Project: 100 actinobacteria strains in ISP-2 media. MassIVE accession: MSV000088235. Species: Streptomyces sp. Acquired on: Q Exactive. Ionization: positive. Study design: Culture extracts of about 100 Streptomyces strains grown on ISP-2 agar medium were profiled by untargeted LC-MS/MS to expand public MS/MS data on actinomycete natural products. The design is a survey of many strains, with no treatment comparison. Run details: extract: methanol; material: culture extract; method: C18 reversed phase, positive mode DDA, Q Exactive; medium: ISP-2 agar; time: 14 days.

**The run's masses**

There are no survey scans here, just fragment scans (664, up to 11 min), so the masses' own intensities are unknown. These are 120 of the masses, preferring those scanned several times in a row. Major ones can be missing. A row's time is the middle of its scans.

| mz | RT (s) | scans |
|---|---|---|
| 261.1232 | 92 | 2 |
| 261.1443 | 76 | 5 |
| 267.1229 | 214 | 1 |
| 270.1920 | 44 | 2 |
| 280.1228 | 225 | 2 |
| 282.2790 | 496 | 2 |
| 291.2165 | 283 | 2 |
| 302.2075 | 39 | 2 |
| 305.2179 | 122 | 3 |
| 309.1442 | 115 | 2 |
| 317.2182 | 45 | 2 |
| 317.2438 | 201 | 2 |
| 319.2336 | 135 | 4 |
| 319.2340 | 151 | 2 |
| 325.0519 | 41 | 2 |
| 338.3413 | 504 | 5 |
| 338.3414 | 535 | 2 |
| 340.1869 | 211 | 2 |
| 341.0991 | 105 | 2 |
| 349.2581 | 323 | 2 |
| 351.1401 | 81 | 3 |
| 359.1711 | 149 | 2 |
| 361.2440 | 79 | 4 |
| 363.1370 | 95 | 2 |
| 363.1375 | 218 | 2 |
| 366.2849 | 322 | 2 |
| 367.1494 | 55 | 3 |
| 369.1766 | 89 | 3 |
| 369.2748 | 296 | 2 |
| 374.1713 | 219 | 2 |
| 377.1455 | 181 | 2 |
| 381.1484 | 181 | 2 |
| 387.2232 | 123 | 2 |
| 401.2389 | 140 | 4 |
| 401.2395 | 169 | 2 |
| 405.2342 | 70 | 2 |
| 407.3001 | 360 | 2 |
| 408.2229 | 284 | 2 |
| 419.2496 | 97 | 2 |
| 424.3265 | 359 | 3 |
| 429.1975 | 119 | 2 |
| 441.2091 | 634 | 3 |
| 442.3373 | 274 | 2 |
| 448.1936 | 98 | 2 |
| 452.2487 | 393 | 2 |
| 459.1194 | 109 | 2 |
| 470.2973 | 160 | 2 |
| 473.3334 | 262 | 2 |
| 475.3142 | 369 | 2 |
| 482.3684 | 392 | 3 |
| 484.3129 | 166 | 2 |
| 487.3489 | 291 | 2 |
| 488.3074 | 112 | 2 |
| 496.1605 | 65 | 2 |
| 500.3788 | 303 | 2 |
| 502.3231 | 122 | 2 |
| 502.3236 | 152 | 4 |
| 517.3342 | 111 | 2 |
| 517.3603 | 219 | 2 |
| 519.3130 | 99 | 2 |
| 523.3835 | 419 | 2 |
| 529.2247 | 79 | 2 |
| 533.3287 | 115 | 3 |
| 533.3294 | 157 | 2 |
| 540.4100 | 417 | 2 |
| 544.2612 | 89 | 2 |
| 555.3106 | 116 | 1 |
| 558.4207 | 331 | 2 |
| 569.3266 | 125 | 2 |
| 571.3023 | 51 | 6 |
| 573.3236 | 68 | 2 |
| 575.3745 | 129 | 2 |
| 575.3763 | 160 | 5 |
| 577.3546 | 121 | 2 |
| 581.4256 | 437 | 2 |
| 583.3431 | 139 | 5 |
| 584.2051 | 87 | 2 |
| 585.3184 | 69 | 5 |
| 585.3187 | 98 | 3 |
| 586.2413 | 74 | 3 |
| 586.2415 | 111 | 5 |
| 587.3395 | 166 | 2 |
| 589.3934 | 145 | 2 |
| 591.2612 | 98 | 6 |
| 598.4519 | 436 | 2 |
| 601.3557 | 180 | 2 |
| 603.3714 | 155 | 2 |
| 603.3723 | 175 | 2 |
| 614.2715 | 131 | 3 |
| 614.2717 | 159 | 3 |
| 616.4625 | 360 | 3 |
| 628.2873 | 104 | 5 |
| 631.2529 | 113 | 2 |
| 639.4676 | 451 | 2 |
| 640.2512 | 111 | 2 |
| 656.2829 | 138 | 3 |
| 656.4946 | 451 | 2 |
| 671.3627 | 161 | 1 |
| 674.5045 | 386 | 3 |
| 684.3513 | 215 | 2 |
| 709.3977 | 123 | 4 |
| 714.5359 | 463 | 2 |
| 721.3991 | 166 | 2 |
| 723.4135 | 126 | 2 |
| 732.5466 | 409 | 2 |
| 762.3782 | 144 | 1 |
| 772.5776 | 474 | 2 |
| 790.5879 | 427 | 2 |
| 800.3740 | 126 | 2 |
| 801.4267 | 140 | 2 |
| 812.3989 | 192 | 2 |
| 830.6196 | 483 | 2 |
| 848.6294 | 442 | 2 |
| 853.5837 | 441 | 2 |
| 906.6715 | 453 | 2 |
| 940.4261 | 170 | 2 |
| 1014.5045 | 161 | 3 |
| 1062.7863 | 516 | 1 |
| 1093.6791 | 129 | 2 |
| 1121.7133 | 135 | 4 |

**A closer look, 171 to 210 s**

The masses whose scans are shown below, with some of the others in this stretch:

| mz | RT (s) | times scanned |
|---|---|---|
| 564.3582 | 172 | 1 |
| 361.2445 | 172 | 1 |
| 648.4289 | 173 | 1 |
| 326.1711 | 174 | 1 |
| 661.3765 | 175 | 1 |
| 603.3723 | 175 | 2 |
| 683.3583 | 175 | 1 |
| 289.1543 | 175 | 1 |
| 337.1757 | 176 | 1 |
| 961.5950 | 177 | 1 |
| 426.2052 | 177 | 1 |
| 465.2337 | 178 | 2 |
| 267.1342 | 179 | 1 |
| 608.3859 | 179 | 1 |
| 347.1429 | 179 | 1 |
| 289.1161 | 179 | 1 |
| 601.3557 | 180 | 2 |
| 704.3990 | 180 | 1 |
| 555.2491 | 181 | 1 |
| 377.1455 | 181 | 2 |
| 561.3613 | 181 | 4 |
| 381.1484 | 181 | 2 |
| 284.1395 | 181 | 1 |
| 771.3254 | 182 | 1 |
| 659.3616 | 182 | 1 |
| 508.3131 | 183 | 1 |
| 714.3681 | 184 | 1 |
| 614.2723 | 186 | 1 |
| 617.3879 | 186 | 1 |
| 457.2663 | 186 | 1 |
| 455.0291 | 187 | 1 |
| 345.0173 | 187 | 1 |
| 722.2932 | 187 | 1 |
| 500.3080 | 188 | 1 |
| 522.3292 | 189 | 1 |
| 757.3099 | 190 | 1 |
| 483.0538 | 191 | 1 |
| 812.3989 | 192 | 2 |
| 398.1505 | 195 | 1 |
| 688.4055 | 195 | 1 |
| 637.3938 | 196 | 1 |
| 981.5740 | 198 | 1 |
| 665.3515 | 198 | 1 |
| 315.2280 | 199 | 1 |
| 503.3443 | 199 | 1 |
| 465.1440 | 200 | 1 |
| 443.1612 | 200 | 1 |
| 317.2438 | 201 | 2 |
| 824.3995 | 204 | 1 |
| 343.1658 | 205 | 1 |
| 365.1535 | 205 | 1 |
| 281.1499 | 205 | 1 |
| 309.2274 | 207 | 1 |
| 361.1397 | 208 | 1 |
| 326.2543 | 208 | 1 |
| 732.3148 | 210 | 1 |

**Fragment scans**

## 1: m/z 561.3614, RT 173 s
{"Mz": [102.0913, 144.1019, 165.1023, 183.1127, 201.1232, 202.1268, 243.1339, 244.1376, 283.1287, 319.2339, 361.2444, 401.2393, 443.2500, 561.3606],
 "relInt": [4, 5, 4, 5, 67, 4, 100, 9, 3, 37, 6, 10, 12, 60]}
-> C25H48N6O8, seen as [M+H]+. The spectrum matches deferoxamine, CC(=O)N(O)CCCCCNC(=O)CCC(=O)N(O)CCCCCNC(=O)CCC(=O)N(O)CCCCCN (MSI level 2).
Assigned peaks: 102.0913 = C5H12NO+ | 144.1019 = C7H14NO2+ from *CCCCCN(O)C(C)=O | 165.1023 = C9H13N2O+ | 183.1127 = C9H15N2O2+ | 201.1232 = C9H17N2O3+ | 243.1339 = C11H19N2O4+ from *C(=O)CCC(=O)NCCCCCN(O)C(C)=O | 283.1287 = C13H19N2O5+ | 319.2339 = C14H31N4O4+ from *N(O)CCCCCNC(=O)CCC(=O)N(O)CCCCCN | 361.2444 = C16H33N4O5+ | 401.2393 = C18H33N4O6+ | 443.2500 = C20H35N4O7+ | 561.3606 = C25H49N6O8+ precursor

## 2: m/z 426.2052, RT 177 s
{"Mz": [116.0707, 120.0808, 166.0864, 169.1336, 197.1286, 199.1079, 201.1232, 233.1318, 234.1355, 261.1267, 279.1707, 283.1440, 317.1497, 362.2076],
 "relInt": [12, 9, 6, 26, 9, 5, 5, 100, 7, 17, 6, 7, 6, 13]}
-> Likely formula C20H31N3O5S ([M+H]+, ion C20H32N3O5S+). Class: Polypeptides.
Assigned peaks: 116.0707 = C5H10NO2+ | 120.0808 = C8H10N+ | 166.0864 = C9H12NO2+ | 169.1336 = C9H17N2O+ | 197.1286 = C10H17N2O2+ | 199.1079 = C9H15N2O3+ | 201.1232 = C9H17N2O3+ | 279.1707 = C15H23N2O3+ | 283.1440 = C17H19N2O2+ | 317.1497 = C17H21N2O4+ | 362.2076 = C19H28N3O4+ (loss of CH4OS)

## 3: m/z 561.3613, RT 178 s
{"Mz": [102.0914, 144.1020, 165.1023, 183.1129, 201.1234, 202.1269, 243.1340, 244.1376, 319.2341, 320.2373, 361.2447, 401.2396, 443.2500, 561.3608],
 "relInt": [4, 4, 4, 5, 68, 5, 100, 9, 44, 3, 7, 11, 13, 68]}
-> Neutral formula C25H48N6O8 ([M+H]+); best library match deferoxamine, SMILES CC(=O)N(O)CCCCCNC(=O)CCC(=O)N(O)CCCCCNC(=O)CCC(=O)N(O)CCCCCN.
Assigned peaks: 102.0914 = C5H12NO+ | 144.1020 = C7H14NO2+ from *CCCCCN(O)C(C)=O | 165.1023 = C9H13N2O+ | 183.1129 = C9H15N2O2+ | 201.1234 = C9H17N2O3+ | 243.1340 = C11H19N2O4+ from *C(=O)CCC(=O)NCCCCCN(O)C(C)=O | 319.2341 = C14H31N4O4+ from *N(O)CCCCCNC(=O)CCC(=O)N(O)CCCCCN | 361.2447 = C16H33N4O5+ | 401.2396 = C18H33N4O6+ | 443.2500 = C20H35N4O7+ | 561.3608 = C25H49N6O8+ precursor

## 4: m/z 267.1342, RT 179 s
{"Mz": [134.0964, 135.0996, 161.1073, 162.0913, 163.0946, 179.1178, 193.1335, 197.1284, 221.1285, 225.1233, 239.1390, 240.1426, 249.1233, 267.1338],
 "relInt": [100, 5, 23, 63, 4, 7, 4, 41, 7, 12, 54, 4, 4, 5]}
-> Likely formula C13H18N2O4 ([M+H]+, ion C13H19N2O4+).
Structure candidates for C13H18N2O4 [M+H]+, most likely first: CC(=O)NC(CCCCn1cccc1C=O)C(=O)O (in silico), p=19% | other, p=81%
Assigned peaks: 134.0964 = C9H12N+ | 161.1073 = C10H13N2+ | 162.0913 = C10H12NO+ | 179.1178 = C10H15N2O+ (loss of C3H4O3) | 197.1284 = C10H17N2O2+ (loss of C3H2O2) | 221.1285 = C12H17N2O2+ (loss of CH2O2) | 225.1233 = C11H17N2O3+ (loss of C2H2O) | 239.1390 = C12H19N2O3+ (loss of CO) | 267.1338 = C13H19N2O4+ precursor

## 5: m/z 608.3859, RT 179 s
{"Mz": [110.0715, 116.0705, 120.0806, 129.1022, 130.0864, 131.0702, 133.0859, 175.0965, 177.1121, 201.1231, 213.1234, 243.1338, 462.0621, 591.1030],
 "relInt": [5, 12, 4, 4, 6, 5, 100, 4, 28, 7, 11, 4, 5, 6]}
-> Likely HO-PEG13-OH, OCCOCCOCCOCCOCCOCCOCCOCCOCCOCCOCCOCCOCCO (C26H54O14, [M+NH4]+). This scan alone may not settle the call.
Structure candidates for C26H54O14 [M+NH4]+, most likely first: HO-PEG13-OH, OCCOCCOCCOCCOCCOCCOCCOCCOCCOCCOCCOCCOCCO, p=83% | other, p=17%
Assigned peaks: 131.0702 = C6H11O3+ | 133.0859 = C6H13O3+ from *CCOCCOCCO | 177.1121 = C8H17O4+ from *CCOCCOCCOCCO

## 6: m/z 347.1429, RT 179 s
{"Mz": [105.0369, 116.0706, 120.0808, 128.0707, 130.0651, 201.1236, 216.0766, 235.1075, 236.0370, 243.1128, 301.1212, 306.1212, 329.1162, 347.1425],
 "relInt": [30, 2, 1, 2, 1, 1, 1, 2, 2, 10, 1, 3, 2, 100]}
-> Small ions: 128.0707 C6H10NO2+, 116.0706 C5H10NO2+.

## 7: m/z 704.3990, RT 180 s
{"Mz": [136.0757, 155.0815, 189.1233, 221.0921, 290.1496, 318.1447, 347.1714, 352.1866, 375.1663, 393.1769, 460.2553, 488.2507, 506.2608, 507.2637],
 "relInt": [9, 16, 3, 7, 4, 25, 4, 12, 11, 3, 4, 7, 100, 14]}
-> Small ions: 155.0815 C7H11N2O2+, 136.0757 C8H10NO+.

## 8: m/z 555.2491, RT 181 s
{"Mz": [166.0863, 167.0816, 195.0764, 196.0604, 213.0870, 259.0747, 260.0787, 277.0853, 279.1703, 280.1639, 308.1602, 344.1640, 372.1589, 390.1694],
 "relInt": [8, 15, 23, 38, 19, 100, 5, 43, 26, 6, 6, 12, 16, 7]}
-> Small ions: 167.0816 C8H11N2O2+, 166.0863 C9H12NO2+. Formula candidates: C33H35N2O6+, score 0.20.

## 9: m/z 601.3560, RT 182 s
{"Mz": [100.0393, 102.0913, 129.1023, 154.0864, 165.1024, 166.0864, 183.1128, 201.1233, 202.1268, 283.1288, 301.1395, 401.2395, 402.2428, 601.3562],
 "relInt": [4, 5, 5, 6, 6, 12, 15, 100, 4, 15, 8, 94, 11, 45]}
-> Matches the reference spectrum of deferrioxamine E. Formula C27H48N6O9, ion [M+H]+, structure C1CCNC(=O)CCC(=O)N(O)CCCCCNC(=O)CCC(=O)N(O)CCCCCNC(=O)CCC(=O)N(O)CC1.
Assigned peaks: 100.0393 = C4H6NO2+ | 102.0913 = C5H12NO+ | 154.0864 = C8H12NO2+ | 165.1024 = C9H13N2O+ | 166.0864 = C9H12NO2+ | 183.1128 = C9H15N2O2+ | 201.1233 = C9H17N2O3+ | 283.1288 = C13H19N2O5+ | 301.1395 = C13H21N2O6+ | 401.2395 = C18H33N4O6+ | 601.3562 = C27H49N6O9+ precursor

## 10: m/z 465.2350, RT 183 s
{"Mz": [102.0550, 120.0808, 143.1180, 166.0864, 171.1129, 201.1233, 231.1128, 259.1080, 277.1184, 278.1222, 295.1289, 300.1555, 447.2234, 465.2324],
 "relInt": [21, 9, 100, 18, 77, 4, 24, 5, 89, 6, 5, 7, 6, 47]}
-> Likely formula C22H32N4O7 ([M+H]+, ion C22H33N4O7+). Class: Polypeptides.
Assigned peaks: 102.0550 = C4H8NO2+ | 120.0808 = C8H10N+ | 143.1180 = C7H15N2O+ | 166.0864 = C9H12NO2+ | 171.1129 = C8H15N2O2+ | 231.1128 = C13H15N2O2+ | 259.1080 = C14H15N2O3+ | 277.1184 = C14H17N2O4+ | 295.1289 = C14H19N2O5+ | 300.1555 = C13H22N3O5+ | 447.2234 = C22H31N4O6+ (loss of H2O) | 465.2324 = C22H33N4O7+ precursor

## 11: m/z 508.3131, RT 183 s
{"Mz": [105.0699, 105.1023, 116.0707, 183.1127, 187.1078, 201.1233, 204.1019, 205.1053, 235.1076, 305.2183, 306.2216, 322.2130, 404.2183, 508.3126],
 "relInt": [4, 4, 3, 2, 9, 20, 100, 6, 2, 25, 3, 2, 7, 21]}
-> Not annotated.

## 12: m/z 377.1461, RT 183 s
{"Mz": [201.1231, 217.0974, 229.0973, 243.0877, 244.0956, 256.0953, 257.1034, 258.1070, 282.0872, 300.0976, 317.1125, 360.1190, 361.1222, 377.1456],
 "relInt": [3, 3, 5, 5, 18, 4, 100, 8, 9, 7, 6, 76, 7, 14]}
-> Likely Riboflavin, Cc1cc2nc3c(=O)[nH]c(=O)nc-3n(CC(O)C(O)C(O)CO)c2cc1C (C17H20N4O6, [M+H]+).
Structure candidates for C17H20N4O6 [M+H]+, most likely first: Riboflavin, Cc1cc2nc3c(=O)[nH]c(=O)nc-3n(CC(O)C(O)C(O)CO)c2cc1C, p=81% | other, p=19%
Assigned peaks: 229.0973 = C13H13N2O2+ | 243.0877 = C12H11N4O2+ from *n1c2nc(=O)[nH]c(=O)c-2nc2cc(C)c(C)cc21 | 244.0956 = C12H12N4O2+• | 257.1034 = C13H13N4O2+ from *Cn1c2nc(=O)[nH]c(=O)c-2nc2cc(C)c(C)cc21 | 282.0872 = C15H12N3O3+ | 300.0976 = C15H14N3O4+ (loss of C2H7NO2) | 317.1125 = C16H17N2O5+ (loss of CH4N2O) | 360.1190 = C17H18N3O6+ (loss of NH3) | 377.1456 = C17H21N4O6+ precursor

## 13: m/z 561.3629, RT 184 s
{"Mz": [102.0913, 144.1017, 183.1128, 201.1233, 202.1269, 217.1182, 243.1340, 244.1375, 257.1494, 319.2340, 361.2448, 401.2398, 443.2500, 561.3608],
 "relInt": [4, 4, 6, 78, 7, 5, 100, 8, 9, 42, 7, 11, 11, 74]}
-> Likely deferoxamine, CC(=O)N(O)CCCCCNC(=O)CCC(=O)N(O)CCCCCNC(=O)CCC(=O)N(O)CCCCCN (C25H48N6O8, [M+H]+).
Structure candidates for C25H48N6O8 [M+H]+, most likely first: deferoxamine, CC(=O)N(O)CCCCCNC(=O)CCC(=O)N(O)CCCCCNC(=O)CCC(=O)N(O)CCCCCN, p=86% | other, p=14%
Assigned peaks: 102.0913 = C5H12NO+ | 183.1128 = C9H15N2O2+ | 201.1233 = C9H17N2O3+ | 217.1182 = C9H17N2O4+ | 243.1340 = C11H19N2O4+ from *C(=O)CCC(=O)NCCCCCN(O)C(C)=O | 257.1494 = C12H21N2O4+ | 319.2340 = C14H31N4O4+ from *N(O)CCCCCNC(=O)CCC(=O)N(O)CCCCCN | 361.2448 = C16H33N4O5+ | 401.2398 = C18H33N4O6+ | 443.2500 = C20H35N4O7+ | 561.3608 = C25H49N6O8+ precursor

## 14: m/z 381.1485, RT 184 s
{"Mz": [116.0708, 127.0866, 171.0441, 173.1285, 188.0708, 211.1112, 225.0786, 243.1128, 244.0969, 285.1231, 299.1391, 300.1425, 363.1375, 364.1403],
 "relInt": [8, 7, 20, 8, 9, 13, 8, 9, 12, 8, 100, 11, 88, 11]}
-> Neutral losses: H2O to 363.1375. Small ions: 173.1285 C8H17N2O2+, 127.0866 C6H11N2O+, 116.0708 C5H10NO2+. Formula candidates: C18H25N2O5S+, score 0.18.

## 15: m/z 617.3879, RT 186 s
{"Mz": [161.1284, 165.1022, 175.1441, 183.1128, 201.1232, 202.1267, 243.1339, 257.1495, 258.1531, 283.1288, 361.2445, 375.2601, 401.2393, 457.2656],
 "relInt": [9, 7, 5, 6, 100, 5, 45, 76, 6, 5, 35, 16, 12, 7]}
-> Tentatively CCC(=O)NCCCCCN(O)C(=O)CCC(=O)NCCCCCN(O)C(=O)CCC(=O)NCCCCCN(O)C(C)=O or a related isomer (C28H52N6O9, [M+H]+). Class: Fatty Acyls.
Structure candidates for C28H52N6O9 [M+H]+, most likely first: CCC(=O)NCCCCCN(O)C(=O)CCC(=O)NCCCCCN(O)C(=O)CCC(=O)NCCCCCN(O)C(C)=O, p=30% | other, p=70%
Assigned peaks: 161.1284 = C7H17N2O2+ | 165.1022 = C9H13N2O+ | 175.1441 = C8H19N2O2+ | 183.1128 = C9H15N2O2+ | 201.1232 = C9H17N2O3+ | 243.1339 = C11H19N2O4+ | 257.1495 = C12H21N2O4+ | 283.1288 = C13H19N2O5+ | 361.2445 = C16H33N4O5+ | 375.2601 = C17H35N4O5+ | 401.2393 = C18H33N4O6+ | 457.2656 = C21H37N4O7+

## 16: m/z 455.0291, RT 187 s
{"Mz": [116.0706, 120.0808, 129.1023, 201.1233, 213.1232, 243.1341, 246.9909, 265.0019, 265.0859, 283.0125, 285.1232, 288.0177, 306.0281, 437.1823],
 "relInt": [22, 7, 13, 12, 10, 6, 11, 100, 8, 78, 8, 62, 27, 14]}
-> Small ions: 129.1023 C6H13N2O+, 120.0808 C8H10N+, 116.0706 C5H10NO2+.

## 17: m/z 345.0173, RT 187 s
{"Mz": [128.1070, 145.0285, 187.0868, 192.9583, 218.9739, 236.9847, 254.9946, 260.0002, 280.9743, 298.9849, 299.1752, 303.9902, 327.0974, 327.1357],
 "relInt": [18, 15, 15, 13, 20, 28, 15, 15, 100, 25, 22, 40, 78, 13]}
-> Small ions: 128.1070 C7H14NO+.

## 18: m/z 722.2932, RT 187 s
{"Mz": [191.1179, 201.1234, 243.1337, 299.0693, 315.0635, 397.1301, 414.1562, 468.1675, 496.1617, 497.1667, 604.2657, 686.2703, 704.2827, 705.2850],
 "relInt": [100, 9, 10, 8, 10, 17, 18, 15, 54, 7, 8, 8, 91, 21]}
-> Neutral losses: H2O to 704.2827.

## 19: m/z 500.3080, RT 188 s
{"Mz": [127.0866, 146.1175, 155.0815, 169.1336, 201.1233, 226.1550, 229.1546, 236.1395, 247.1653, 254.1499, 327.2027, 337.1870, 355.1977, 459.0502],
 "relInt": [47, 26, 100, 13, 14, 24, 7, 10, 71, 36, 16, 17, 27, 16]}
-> Best ion formula, uncertain: C23H42N5O7+.
Assigned peaks: 127.0866 = C6H11N2O+ | 146.1175 = C7H16NO2+ | 155.0815 = C7H11N2O2+ | 169.1336 = C9H17N2O+ | 201.1233 = C9H17N2O3+ | 226.1550 = C11H20N3O2+ | 229.1546 = C11H21N2O3+ | 236.1395 = C12H18N3O2+ | 247.1653 = C11H23N2O4+ | 254.1499 = C12H20N3O3+ | 327.2027 = C15H27N4O4+ | 337.1870 = C16H25N4O4+ | 355.1977 = C16H27N4O5+

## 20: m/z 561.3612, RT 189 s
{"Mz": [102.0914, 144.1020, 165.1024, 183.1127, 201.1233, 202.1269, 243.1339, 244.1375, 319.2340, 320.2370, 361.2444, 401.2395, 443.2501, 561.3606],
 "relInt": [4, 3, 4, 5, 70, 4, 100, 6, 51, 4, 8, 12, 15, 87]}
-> Level 2: deferoxamine | C25H48N6O8 | [M+H]+ | C(CCCCN(O)C(C)=O)NC(=O)CCC(=O)N(O)CCCCCNC(=O)CCC(=O)N(O)CCCCCN.
Assigned peaks: 102.0914 = C5H12NO+ | 144.1020 = C7H14NO2+ from *CCCCCN(O)C(C)=O | 165.1024 = C9H13N2O+ | 183.1127 = C9H15N2O2+ | 201.1233 = C9H17N2O3+ | 243.1339 = C11H19N2O4+ from *C(=O)CCC(=O)NCCCCCN(O)C(C)=O | 319.2340 = C14H31N4O4+ from *N(O)CCCCCNC(=O)CCC(=O)N(O)CCCCCN | 361.2444 = C16H33N4O5+ | 401.2395 = C18H33N4O6+ | 443.2501 = C20H35N4O7+ | 561.3606 = C25H49N6O8+ precursor

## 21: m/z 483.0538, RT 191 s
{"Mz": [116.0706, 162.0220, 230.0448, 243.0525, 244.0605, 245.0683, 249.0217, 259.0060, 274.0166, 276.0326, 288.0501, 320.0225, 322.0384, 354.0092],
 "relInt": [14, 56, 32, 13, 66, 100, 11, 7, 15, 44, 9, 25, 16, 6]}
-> Best ion formula, uncertain: C19H19N2O9S2+.
Assigned peaks: 116.0706 = C5H10NO2+ | 162.0220 = C5H8NO3S+ | 230.0448 = C12H8NO4+ | 244.0605 = C13H10NO4+ | 274.0166 = C13H8NO4S+ | 276.0326 = C13H10NO4S+ | 320.0225 = C14H10NO6S+ | 322.0384 = C14H12NO6S+ | 354.0092 = C14H12NO6S2+

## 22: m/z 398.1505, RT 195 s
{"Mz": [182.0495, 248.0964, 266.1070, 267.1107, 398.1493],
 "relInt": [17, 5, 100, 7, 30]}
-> Likely 2-Methylthioribosyl-trans-zeatin, CSc1nc(NCC=C(C)CO)c2ncn(C3OC(CO)C(O)C3O)c2n1 (C16H23N5O5S, [M+H]+).
Structure candidates for C16H23N5O5S [M+H]+, most likely first: 2-Methylthioribosyl-trans-zeatin, CSc1nc(NCC=C(C)CO)c2ncn(C3OC(CO)C(O)C3O)c2n1, p=71% | other, p=29%
Assigned peaks: 182.0495 = C6H8N5S+ | 248.0964 = C11H14N5S+ | 266.1070 = C11H16N5OS+ from *n1cnc2c(NCC=C(C)CO)nc(SC)nc21 | 398.1493 = C16H24N5O5S+ precursor

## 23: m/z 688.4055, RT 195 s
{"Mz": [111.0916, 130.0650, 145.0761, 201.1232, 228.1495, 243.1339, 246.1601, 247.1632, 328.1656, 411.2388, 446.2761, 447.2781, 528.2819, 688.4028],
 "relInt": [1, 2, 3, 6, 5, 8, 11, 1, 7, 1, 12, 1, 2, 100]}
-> Small ions: 145.0761 C9H9N2+, 130.0650 C9H8N+, 111.0916 C6H11N2+. Formula candidates: C39H54N5O6+, score 0.09.

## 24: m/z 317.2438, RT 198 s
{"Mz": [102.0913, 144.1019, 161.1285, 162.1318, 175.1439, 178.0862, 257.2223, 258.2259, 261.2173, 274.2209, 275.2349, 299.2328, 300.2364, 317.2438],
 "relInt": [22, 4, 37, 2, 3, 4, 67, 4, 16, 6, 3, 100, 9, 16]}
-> Neutral losses: H2O to 299.2328, C2H4O2 to 257.2223. Formula candidates: C16H33N2O4+, score 0.87. The first would be C16H32N2O4 as [M+H]+. Assuming C16H33N2O4+: fragment formulas: 299.2328 C16H31N2O3+, 261.2173 C13H29N2O3+, 257.2223 C14H29N2O2+, 161.1285 C7H17N2O2+, 102.0913 C5H12NO+.

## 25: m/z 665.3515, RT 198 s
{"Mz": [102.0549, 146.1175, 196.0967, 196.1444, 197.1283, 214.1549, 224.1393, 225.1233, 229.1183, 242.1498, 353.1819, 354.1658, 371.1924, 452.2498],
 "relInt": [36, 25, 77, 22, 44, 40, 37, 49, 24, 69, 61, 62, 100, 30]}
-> Best ion formula, uncertain: C31H49N6O10+. This ion alone may not settle the call.
Assigned peaks: 102.0549 = C4H8NO2+ | 146.1175 = C7H16NO2+ | 196.0967 = C10H14NO3+ | 196.1444 = C10H18N3O+ | 197.1283 = C10H17N2O2+ | 214.1549 = C10H20N3O2+ | 224.1393 = C11H18N3O2+ | 225.1233 = C11H17N2O3+ | 229.1183 = C10H17N2O4+ | 242.1498 = C11H20N3O3+ | 354.1658 = C16H24N3O6+

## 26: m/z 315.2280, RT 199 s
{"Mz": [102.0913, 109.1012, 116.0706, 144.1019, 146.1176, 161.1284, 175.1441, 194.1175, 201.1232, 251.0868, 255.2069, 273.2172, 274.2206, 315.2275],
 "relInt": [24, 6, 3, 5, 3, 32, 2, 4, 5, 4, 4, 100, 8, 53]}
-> Best ion formula, uncertain: C16H31N2O4+. This scan alone may not settle the call.
Structure candidates for C16H30N2O4 [M+H]+, most likely first: CC(C)CC(=O)NCC1CCC(NC(=O)CC(C)C)C(O)O1, p=10% | other, p=90%
Assigned peaks: 102.0913 = C5H12NO+ | 109.1012 = C8H13+ | 144.1019 = C7H14NO2+ | 161.1284 = C7H17N2O2+ | 201.1232 = C9H17N2O3+ | 273.2172 = C14H29N2O3+ (loss of C2H2O) | 315.2275 = C16H31N2O4+ precursor

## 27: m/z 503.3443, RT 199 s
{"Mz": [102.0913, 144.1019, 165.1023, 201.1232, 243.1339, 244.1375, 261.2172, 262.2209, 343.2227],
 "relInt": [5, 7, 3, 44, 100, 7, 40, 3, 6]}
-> Small ions: 144.1019 C7H14NO2+, 102.0913 C5H12NO+.

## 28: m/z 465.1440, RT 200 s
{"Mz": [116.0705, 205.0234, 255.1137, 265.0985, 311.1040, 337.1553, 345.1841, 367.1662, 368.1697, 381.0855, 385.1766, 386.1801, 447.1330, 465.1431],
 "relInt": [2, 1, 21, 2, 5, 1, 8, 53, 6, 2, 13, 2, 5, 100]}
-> Likely formula C16H31N2O8PS ([M+Na]+, ion C16H31N2NaO8PS+). This ion alone may not settle the call.
Assigned peaks: 116.0705 = C5H10NO2+ | 367.1662 = C16H28N2NaO4S+ (loss of H3PO4) | 385.1766 = C16H30N2NaO5S+ (loss of HPO3) | 447.1330 = C16H29N2NaO7PS+ (loss of H2O) | 465.1431 = C16H31N2NaO8PS+ precursor

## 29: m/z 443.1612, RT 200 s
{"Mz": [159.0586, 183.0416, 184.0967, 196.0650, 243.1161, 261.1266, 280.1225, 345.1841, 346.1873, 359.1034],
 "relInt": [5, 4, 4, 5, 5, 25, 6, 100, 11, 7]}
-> Elutes with scan 28, and the two masses fit one molecule, C16H31N2O8PS, as [M+Na]+ there and [M+H]+ here. That would make the ion C16H32N2O8PS+.
Structure candidates for C16H31N2O8PS [M+H]+, most likely first: CCCCC(=O)SCCNC(=O)CCNC(=O)C(O)C(C)(C)COP(=O)(O)O (in silico), p=13% | CC(C)CC(=O)SCCNC(=O)CCNC(=O)C(O)C(C)(C)COP(=O)(O)O (in silico), p=6% | other, p=81%
Assigned peaks: 159.0586 = C6H11N2OS+ | 243.1161 = C11H19N2O2S+ | 261.1266 = C11H21N2O3S+ | 345.1841 = C16H29N2O4S+ (loss of H3PO4) | 359.1034 = C11H24N2O7PS+ (loss of C5H8O)

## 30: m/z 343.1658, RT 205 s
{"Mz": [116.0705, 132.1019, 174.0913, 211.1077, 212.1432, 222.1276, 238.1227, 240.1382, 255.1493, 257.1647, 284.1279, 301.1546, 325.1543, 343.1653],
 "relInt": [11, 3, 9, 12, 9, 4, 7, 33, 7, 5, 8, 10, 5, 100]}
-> Ion formula C19H23N2O4+; adduct and structure open.
Assigned peaks: 116.0705 = C5H10NO2+ | 132.1019 = C6H14NO2+ | 174.0913 = C11H12NO+ | 211.1077 = C10H15N2O3+ | 212.1432 = C15H18N+ | 222.1276 = C16H16N+ | 238.1227 = C16H16NO+ | 240.1382 = C16H18NO+ | 255.1493 = C16H19N2O+ (loss of C3H4O3) | 257.1647 = C16H21N2O+ (loss of C3H2O3) | 284.1279 = C17H18NO3+ (loss of C2H5NO) | 301.1546 = C17H21N2O3+ (loss of C2H2O) | 325.1543 = C19H21N2O3+ (loss of H2O) | 343.1653 = C19H23N2O4+ precursor

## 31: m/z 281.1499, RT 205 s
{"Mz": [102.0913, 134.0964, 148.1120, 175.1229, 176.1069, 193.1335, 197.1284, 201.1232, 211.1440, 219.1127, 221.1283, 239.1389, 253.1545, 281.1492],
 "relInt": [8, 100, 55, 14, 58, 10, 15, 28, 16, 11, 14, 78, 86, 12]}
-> Ion formula C14H21N2O4+; adduct and structure open. Class: Carboxylic acids and derivatives.
Structure candidates for C14H20N2O4 [M+H]+, most likely first: CC(=O)NC(CCCCn1c(C)ccc1C=O)C(=O)O (in silico), p=14% | CC(=O)NC1C=CC(CCC(NC(C)=O)C(=O)O)C=C1, p=9% | CC(=O)NC(CCCCn1cccc1C(C)=O)C(=O)O (in silico), p=4% | other, p=73%
Assigned peaks: 102.0913 = C5H12NO+ | 134.0964 = C9H12N+ | 148.1120 = C10H14N+ | 175.1229 = C11H15N2+ | 176.1069 = C11H14NO+ | 193.1335 = C11H17N2O+ (loss of C3H4O3) | 197.1284 = C10H17N2O2+ (loss of C4H4O2) | 201.1232 = C9H17N2O3+ (loss of C5H4O) | 211.1440 = C11H19N2O2+ (loss of C3H2O2) | 219.1127 = C12H15N2O2+ (loss of C2H6O2) | 221.1283 = C12H17N2O2+ (loss of C2H4O2) | 239.1389 = C12H19N2O3+ (loss of C2H2O) | 253.1545 = C13H21N2O3+ (loss of CO) | 281.1492 = C14H21N2O4+ precursor

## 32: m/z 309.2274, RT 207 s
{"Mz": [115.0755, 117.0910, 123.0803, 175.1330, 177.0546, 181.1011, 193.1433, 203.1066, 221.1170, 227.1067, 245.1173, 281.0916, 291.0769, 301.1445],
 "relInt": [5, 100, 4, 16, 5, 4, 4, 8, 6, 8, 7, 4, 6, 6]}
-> Likely formula C15H32O6 ([M+H]+, ion C15H33O6+). This scan alone may not settle the call.
Structure candidates for C15H32O6 [M+H]+, most likely first: PPG (5), CC(O)COC(C)COC(C)COC(C)COC(C)CO, p=15% | OCCCOCCCOCCCOCCCOCCCO, p=7% | CC(O)COCC(C)OC(C)COCC(C)OC(C)CO, p=6% | CC(O)COC(C)COCC(C)OCC(C)OCC(C)O, p=3% | other, p=69%
Assigned peaks: 115.0755 = C6H11O2+ | 117.0910 = C6H13O2+ | 175.1330 = C9H19O3+

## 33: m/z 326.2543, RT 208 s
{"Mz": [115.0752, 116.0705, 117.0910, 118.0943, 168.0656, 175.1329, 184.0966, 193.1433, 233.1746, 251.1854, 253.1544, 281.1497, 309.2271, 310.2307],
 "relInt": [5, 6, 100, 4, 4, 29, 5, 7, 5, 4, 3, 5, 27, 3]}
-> Appears at about the same time as scan 32, and together they fit one molecule, C15H32O6, as [M+H]+ there and [M+NH4]+ here. Tentatively PPG (5), CC(O)COC(C)COC(C)COC(C)COC(C)CO or a related isomer (C15H32O6, [M+NH4]+).
Structure candidates for C15H32O6 [M+NH4]+, most likely first: PPG (5), CC(O)COC(C)COC(C)COC(C)COC(C)CO, p=32% | OCCCOCCCOCCCOCCCOCCCO, p=22% | CC(O)COCC(C)OCC(C)OCC(C)OCC(C)O (in silico), p=6% | CC(O)COC(C)COCC(C)OCC(C)OCC(C)O, p=4% | CC(O)COCC(C)OC(C)COCC(C)OC(C)CO, p=3% | other, p=33%
Assigned peaks: 115.0752 = C6H11O2+ | 117.0910 = C6H13O2+ | 175.1329 = C9H19O3+ | 193.1433 = C9H21O4+ | 233.1746 = C12H25O4+ | 309.2271 = C15H33O6+ (loss of NH3)

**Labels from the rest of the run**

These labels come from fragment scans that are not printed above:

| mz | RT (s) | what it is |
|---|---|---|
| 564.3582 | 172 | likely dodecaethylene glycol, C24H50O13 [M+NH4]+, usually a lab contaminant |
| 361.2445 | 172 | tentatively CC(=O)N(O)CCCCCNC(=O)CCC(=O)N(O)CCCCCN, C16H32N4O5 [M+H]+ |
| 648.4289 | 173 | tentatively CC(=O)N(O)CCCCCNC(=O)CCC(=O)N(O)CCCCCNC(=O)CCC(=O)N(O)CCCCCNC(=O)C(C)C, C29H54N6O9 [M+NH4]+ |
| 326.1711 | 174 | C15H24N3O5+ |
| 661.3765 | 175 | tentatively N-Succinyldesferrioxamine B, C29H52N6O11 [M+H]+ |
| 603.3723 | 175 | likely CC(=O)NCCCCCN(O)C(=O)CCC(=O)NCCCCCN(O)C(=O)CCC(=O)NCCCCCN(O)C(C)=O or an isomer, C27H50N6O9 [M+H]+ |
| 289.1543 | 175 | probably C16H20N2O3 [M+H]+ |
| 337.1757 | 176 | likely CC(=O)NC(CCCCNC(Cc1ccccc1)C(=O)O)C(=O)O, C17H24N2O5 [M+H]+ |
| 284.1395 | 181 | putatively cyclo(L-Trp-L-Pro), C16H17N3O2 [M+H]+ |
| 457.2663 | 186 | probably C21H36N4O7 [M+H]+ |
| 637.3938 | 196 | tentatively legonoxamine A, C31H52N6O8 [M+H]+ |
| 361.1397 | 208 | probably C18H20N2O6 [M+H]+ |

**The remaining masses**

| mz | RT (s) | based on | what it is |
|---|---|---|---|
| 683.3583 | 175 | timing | probably [M+Na]+ of the molecule that gives 661.3765 (tentatively N-Succinyldesferrioxamine B) |
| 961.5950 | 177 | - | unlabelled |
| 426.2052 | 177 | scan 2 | probably C20H31N3O5S [M+H]+ |
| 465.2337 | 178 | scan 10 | probably C22H32N4O7 [M+H]+ |
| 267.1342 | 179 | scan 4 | probably C13H18N2O4 [M+H]+ |
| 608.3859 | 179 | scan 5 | likely HO-PEG13-OH, C26H54O14 [M+NH4]+, usually a lab contaminant |
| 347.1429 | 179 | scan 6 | unlabelled |
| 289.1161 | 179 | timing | probably [M+Na]+ of the molecule that gives 267.1342 (C13H18N2O4) |
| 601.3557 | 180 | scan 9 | putatively deferrioxamine E, C27H48N6O9 [M+H]+ |
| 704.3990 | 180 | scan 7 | unlabelled |
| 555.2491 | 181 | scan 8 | unlabelled |
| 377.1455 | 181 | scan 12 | likely Riboflavin, C17H20N4O6 [M+H]+ |
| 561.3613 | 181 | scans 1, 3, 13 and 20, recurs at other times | putatively deferoxamine, C25H48N6O8 [M+H]+ (perhaps background, or a peak's tail) |
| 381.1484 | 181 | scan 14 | unlabelled |
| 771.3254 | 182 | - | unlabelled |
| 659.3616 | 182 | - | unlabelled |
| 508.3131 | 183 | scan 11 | unlabelled |
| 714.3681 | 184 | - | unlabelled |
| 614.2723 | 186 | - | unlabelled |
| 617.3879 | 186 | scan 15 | tentatively CCC(=O)NCCCCCN(O)C(=O)CCC(=O)NCCCCCN(O)C(=O)CCC(=O)NCCCCCN(O)C(C)=O or an isomer, C28H52N6O9 [M+H]+ |
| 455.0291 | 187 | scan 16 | unlabelled |
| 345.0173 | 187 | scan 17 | unlabelled |
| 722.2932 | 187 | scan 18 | unlabelled |
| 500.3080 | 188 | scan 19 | tentatively C23H42N5O7+ |
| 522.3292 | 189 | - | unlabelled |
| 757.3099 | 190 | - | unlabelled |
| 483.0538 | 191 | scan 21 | tentatively C19H19N2O9S2+ |
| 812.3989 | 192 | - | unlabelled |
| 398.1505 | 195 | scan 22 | likely 2-Methylthioribosyl-trans-zeatin, C16H23N5O5S [M+H]+ |
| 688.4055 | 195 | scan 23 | unlabelled |
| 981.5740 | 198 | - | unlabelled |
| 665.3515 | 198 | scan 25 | tentatively C31H49N6O10+ |
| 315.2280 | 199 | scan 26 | tentatively C16H31N2O4+ |
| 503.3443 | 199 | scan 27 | unlabelled |
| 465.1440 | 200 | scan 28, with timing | probably [M+Na]+ of the molecule that gives 443.1612 (C16H31N2O8PS) |
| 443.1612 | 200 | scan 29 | probably C16H31N2O8PS [M+H]+ |
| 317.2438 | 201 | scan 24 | unlabelled |
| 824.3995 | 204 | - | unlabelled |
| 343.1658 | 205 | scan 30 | C19H23N2O4+ |
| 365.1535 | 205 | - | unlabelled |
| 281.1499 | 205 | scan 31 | C14H21N2O4+ |
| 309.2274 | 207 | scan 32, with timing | probably [M+H]+ of the molecule that gives 326.2543 (tentatively PPG (5) or an isomer), usually a lab contaminant |
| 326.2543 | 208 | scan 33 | tentatively PPG (5) or an isomer, C15H32O6 [M+NH4]+, usually a lab contaminant |
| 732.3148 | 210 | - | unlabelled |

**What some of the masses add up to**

- At 175 s, 2 masses probably come from one molecule, tentatively N-Succinyldesferrioxamine B (C29H52N6O11): 661.3765 [M+H]+ and 683.3583 [M+Na]+.
- At 179 s, 2 masses probably come from one molecule, C13H18N2O4: 267.1342 [M+H]+ and 289.1161 [M+Na]+.
- At 200 s, 2 masses probably come from one molecule, C16H31N2O8PS: 443.1612 [M+H]+ and 465.1440 [M+Na]+.
- At 208 s, 2 masses probably come from one molecule, tentatively PPG (5) or an isomer (C15H32O6), usually a lab contaminant: 326.2543 [M+NH4]+ and 309.2274 [M+H]+.